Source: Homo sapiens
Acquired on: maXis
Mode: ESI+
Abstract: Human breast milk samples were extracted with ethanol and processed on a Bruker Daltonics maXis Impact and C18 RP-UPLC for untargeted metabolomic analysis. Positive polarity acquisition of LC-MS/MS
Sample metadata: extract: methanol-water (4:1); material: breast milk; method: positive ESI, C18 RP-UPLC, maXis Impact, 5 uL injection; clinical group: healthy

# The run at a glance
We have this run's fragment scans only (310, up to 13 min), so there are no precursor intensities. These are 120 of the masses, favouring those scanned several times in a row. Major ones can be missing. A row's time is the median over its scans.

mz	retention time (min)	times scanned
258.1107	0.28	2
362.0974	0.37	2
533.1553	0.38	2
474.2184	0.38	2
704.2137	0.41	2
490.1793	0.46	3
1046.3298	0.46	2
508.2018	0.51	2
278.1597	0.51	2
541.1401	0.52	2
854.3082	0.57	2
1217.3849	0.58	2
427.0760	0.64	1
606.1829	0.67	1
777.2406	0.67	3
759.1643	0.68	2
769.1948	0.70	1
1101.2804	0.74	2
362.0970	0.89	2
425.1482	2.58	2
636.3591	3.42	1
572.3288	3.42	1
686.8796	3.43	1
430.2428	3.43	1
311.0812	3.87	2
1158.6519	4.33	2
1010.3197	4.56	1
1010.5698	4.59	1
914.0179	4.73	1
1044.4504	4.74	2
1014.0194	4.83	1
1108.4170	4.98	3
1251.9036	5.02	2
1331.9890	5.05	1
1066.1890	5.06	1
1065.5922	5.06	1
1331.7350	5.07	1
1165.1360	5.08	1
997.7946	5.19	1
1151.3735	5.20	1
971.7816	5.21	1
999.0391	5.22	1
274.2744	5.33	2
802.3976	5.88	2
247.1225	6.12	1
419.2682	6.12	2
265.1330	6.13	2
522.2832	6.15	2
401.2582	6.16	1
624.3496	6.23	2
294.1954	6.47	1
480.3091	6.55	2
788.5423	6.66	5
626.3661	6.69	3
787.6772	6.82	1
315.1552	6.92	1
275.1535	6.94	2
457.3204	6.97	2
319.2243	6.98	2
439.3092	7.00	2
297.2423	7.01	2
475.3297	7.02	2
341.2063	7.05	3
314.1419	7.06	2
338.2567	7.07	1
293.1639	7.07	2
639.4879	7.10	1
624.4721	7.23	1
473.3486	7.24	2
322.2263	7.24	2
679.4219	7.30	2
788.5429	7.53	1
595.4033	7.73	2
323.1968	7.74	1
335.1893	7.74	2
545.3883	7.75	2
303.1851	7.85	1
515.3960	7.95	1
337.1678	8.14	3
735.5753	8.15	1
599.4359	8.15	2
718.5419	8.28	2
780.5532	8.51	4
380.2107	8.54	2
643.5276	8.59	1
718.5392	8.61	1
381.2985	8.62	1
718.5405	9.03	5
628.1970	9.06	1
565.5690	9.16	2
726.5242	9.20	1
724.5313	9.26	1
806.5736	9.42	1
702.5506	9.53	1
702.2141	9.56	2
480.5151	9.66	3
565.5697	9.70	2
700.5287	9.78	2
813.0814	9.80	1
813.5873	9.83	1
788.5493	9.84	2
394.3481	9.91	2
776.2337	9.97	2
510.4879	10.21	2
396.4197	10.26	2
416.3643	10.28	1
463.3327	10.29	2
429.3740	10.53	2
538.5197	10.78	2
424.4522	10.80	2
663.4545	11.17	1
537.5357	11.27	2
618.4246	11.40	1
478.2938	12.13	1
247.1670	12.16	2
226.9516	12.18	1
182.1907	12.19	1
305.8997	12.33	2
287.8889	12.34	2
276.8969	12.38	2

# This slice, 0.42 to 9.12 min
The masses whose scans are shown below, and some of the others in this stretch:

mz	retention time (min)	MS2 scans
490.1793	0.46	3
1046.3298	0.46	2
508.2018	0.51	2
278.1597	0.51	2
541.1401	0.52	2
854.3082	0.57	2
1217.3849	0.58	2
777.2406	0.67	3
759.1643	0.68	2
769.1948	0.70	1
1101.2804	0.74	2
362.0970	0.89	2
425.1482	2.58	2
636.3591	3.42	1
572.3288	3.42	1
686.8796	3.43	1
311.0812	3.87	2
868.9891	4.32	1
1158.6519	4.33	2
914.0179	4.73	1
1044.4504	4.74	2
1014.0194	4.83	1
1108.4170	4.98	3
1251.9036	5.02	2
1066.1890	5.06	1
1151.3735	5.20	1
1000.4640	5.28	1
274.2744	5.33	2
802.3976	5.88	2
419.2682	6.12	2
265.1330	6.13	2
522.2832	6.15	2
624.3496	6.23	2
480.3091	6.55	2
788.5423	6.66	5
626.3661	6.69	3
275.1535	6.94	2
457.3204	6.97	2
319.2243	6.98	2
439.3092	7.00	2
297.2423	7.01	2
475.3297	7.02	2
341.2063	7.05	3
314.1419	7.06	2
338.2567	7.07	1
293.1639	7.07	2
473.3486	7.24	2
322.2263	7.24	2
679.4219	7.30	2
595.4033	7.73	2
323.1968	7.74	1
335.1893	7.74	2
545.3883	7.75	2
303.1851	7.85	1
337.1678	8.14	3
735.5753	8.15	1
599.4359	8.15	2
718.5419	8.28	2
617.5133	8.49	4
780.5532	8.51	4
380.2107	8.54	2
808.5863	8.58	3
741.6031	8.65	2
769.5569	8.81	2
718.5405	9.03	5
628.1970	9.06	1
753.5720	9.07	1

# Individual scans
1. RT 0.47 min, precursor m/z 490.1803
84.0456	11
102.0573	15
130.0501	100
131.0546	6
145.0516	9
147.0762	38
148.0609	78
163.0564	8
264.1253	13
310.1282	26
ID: Probably not a sample metabolite as such: magnesium adduct ion, MgC17H30N4O11+. (p = 0.56)

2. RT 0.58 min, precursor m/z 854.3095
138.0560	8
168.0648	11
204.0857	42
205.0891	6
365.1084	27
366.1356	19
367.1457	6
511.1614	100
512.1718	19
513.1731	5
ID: Ion formula C32H56NO25+; adduct and structure open. A better scan would help confirm this.

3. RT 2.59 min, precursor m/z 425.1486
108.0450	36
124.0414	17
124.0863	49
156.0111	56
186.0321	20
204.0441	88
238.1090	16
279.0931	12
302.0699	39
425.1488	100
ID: Ion C18H25N4O6S+, likely [M+H]+ of C18H24N4O6S; structure open. (p = 0.71).
Possible structures for C18H24N4O6S [M+H]+ (probability):
  Cc1cc(C)nc(NS(=O)(=O)c2ccc(NC3OC(C)C(O)C(O)C3O)cc2)n1 (in silico) (15%)
  none of these (85%)

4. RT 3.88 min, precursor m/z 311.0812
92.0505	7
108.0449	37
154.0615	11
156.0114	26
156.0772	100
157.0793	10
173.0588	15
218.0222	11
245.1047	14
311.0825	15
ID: Likely Sulfadimethoxine, COc1cc(NS(=O)(=O)c2ccc(N)cc2)nc(OC)n1 (C12H14N4O4S, [M+H]+). (p = 0.78). Class: Benzene and substituted derivatives.
Possible structures for C12H14N4O4S [M+H]+ (probability):
  Sulfadimethoxine, COc1cc(NS(=O)(=O)c2ccc(N)cc2)nc(OC)n1 (78%)
  sulphamoprine, COc1cc(OC)nc(NS(=O)(=O)c2ccc(N)cc2)n1 (9%)
  Sulfadoxine, COc1ncnc(NS(=O)(=O)c2ccc(N)cc2)c1OC (5%)
  none of these (8%)

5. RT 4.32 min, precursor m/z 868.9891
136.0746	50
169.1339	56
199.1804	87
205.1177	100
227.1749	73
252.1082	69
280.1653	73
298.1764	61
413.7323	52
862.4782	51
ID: By mass alone: 169.1339 C9H17N2O+. Formula: undetermined. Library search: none.

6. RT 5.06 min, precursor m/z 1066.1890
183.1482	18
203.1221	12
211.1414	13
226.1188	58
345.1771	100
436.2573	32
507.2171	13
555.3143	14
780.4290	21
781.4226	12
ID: Formula: undetermined. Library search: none.

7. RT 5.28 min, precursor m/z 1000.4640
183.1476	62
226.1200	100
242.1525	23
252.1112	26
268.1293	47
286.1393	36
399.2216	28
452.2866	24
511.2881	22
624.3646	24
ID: Formula: undetermined. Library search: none.

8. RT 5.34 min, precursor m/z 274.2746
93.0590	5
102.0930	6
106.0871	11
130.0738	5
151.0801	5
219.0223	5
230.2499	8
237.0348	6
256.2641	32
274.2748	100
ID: Precursor loses H2O to 256.2641. Ion formula C16H36NO2+; adduct and structure open.

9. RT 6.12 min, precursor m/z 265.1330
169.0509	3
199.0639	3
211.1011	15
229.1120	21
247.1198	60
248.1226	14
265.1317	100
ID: Precursor loses 2 H2O to 229.1120, 3 H2O to 211.1011. Formula: undetermined. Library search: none.

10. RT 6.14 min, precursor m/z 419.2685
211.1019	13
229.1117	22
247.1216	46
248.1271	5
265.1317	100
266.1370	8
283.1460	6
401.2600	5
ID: Candidate ion formulas, none certain: C19H39N4O4S+ 0.18. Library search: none.

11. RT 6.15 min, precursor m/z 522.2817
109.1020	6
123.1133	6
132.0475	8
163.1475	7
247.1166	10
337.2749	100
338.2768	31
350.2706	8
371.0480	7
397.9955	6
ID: Assigned product ions: 337.2749 C21H37O3+, 247.1166 C11H19O6+. Ion formula probably C24H45NO9P+. (p = 0.80) Class: Glycerophospholipids.

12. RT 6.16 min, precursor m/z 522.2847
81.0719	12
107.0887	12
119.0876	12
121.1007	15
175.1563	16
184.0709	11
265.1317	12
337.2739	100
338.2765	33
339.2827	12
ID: Probably LPS 18:2, C24H44NO9P, as [M+H]+. A better scan would help confirm this. (p = 0.70)

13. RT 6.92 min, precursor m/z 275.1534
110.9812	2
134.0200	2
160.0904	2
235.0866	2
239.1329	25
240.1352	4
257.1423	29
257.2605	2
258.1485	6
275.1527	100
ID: Precursor loses H2O to 257.1423, 2 H2O to 239.1329. Formula: undetermined. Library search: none.

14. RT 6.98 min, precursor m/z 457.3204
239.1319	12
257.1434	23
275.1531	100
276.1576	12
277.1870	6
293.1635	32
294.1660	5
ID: Candidate ion formulas, none certain: C23H45N4O3S+ 0.14. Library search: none.

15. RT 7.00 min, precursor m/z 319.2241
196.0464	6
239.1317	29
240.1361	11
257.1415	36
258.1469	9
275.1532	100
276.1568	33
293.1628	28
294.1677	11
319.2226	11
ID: Ion formula C18H32NaO3+; adduct and structure open. Another ion of the same compound would help confirm this. Much of the strong signal is not assigned to this ion.

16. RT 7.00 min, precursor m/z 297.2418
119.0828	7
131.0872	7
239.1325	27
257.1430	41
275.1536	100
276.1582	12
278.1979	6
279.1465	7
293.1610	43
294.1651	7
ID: Ion formula C18H33O3+; adduct and structure open. A better scan would help confirm this. Much of the strong signal is not assigned to this ion.

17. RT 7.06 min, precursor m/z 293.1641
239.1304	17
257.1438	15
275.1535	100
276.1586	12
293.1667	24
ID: Precursor loses H2O to 275.1535. Candidate ion formulas, none certain: C19H21N2O+ 0.94. Top candidate: [M+H]+ of C19H20N2O. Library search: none.

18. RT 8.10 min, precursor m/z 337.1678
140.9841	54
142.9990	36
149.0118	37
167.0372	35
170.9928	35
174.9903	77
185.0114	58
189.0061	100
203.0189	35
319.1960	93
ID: Likely metal adduct ion. (p = 0.71)

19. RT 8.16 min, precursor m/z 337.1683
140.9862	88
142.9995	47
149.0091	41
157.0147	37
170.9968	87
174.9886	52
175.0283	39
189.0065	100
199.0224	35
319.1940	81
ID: Likely metal adduct ion. (p = 0.71)

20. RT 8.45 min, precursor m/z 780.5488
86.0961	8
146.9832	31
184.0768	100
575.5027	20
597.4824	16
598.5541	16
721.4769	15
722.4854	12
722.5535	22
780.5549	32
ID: Precursor loses C3H9N to 721.4769. Ion formula C42H80NNaO8P+; adduct and structure open. A better scan would help confirm this.

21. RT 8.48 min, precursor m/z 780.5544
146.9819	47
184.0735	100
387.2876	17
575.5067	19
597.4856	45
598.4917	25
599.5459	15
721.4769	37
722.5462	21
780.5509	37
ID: Fragments: 721.4769 C41H70O8P+, 184.0735 C5H15NO4P+. Ion C44H79NO8P+, likely [M+H]+ of C44H78NO8P; structure open. (p = 0.84) Class: Glycerophospholipids.

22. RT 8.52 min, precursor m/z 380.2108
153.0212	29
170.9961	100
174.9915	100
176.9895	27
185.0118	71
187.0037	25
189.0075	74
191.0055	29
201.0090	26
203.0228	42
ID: Likely metal adduct ion. (p = 0.60)

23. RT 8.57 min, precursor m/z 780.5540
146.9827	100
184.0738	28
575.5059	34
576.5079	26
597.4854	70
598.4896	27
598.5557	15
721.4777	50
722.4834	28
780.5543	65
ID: Precursor loses C3H9N to 721.4777. Fragments: 721.4777 C39H71NaO8P+, 146.9827 C2H5NaO4P+. A weak lead: PC 34:2, C42H80NO8P, [M+Na]+. (p = 0.60)

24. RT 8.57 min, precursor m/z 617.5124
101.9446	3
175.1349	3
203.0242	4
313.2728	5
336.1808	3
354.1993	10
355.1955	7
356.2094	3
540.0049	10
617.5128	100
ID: Ion formula C37H70NaO5+; adduct and structure open. A better scan would help confirm this.

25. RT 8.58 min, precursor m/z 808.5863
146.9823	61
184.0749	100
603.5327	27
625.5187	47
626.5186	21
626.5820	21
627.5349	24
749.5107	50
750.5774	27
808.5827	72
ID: Precursor loses C3H9N to 749.5107. Ion formula probably C44H84NNaO8P+. (p = 0.81) Class: Glycerophospholipids. A better scan would help confirm this.

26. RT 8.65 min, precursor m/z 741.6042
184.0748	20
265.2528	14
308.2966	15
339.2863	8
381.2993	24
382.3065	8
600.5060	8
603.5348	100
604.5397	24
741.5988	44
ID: Ion formula probably C47H81O6+. (p = 0.59)

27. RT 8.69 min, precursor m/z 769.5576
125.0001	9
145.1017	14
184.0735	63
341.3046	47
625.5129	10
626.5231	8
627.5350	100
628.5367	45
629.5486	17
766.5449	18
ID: Ion formula C43H79NO8P+; adduct and structure open. (p = 0.91) Class: Glycerophospholipids. What was isolated is the M+1 isotope of that ion.

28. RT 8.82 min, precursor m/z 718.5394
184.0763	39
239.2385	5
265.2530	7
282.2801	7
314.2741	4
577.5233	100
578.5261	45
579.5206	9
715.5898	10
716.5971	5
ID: Ion formula C39H77NO8P+; adduct and structure open.

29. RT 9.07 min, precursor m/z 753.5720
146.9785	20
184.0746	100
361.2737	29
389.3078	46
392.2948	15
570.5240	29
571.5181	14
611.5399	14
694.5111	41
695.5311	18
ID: Formula: undetermined. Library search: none.

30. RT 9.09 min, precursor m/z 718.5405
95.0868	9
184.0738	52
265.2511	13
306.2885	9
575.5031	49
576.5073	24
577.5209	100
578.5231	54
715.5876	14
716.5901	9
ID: Precursor loses C2H8NO4P to 577.5209. Ion formula probably C39H77NO8P+. (p = 0.89) Class: Glycerophospholipids. A better scan would help confirm this.

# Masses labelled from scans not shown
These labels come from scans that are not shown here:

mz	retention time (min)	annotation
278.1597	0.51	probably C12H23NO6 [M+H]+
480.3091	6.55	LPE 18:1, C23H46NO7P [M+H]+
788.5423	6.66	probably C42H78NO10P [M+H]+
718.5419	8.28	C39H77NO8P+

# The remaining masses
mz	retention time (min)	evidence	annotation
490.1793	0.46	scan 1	probably a magnesium adduct ion
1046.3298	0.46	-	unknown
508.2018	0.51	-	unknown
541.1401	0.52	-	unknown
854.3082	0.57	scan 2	probably C32H56NO25+
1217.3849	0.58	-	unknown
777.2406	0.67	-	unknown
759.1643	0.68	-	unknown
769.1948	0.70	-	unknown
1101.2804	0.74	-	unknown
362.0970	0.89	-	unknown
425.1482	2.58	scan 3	probably C18H24N4O6S [M+H]+
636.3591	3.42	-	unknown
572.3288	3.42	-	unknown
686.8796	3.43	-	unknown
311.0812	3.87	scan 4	likely Sulfadimethoxine, C12H14N4O4S [M+H]+, often an added standard
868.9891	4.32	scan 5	unknown
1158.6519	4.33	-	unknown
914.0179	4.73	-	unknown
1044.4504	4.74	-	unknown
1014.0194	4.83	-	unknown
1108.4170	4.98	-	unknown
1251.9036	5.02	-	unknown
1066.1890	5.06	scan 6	unknown
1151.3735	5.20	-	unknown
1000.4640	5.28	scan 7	unknown
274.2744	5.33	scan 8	probably C16H36NO2+
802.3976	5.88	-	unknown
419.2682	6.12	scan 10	unknown
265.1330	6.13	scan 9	unknown
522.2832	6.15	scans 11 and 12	likely LPS 18:2, C24H44NO9P [M+H]+
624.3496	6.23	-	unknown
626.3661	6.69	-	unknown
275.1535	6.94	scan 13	unknown
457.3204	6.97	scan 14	unknown
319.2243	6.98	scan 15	probably C18H32NaO3+ (the spectrum may be mixed)
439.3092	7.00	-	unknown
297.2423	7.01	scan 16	probably C18H33O3+ (the spectrum may be mixed)
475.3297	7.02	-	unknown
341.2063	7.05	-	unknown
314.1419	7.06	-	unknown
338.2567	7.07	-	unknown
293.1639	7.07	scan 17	unknown
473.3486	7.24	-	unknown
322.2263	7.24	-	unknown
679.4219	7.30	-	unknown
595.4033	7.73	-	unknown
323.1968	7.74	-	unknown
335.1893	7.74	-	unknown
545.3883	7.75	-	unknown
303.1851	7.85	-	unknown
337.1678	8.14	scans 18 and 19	probably a metal adduct ion
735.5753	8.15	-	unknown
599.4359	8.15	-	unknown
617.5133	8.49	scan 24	probably C37H70NaO5+
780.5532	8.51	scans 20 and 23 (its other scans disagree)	tentatively PC 34:2, C42H80NO8P [M+Na]+
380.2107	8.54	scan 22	probably a metal adduct ion
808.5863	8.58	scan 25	tentatively C44H84NNaO8P+
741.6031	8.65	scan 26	tentatively C47H81O6+
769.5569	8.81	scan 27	perhaps an isotope peak of C43H79NO8P+
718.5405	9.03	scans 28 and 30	probably C39H77NO8P+
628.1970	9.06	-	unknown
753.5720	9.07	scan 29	unknown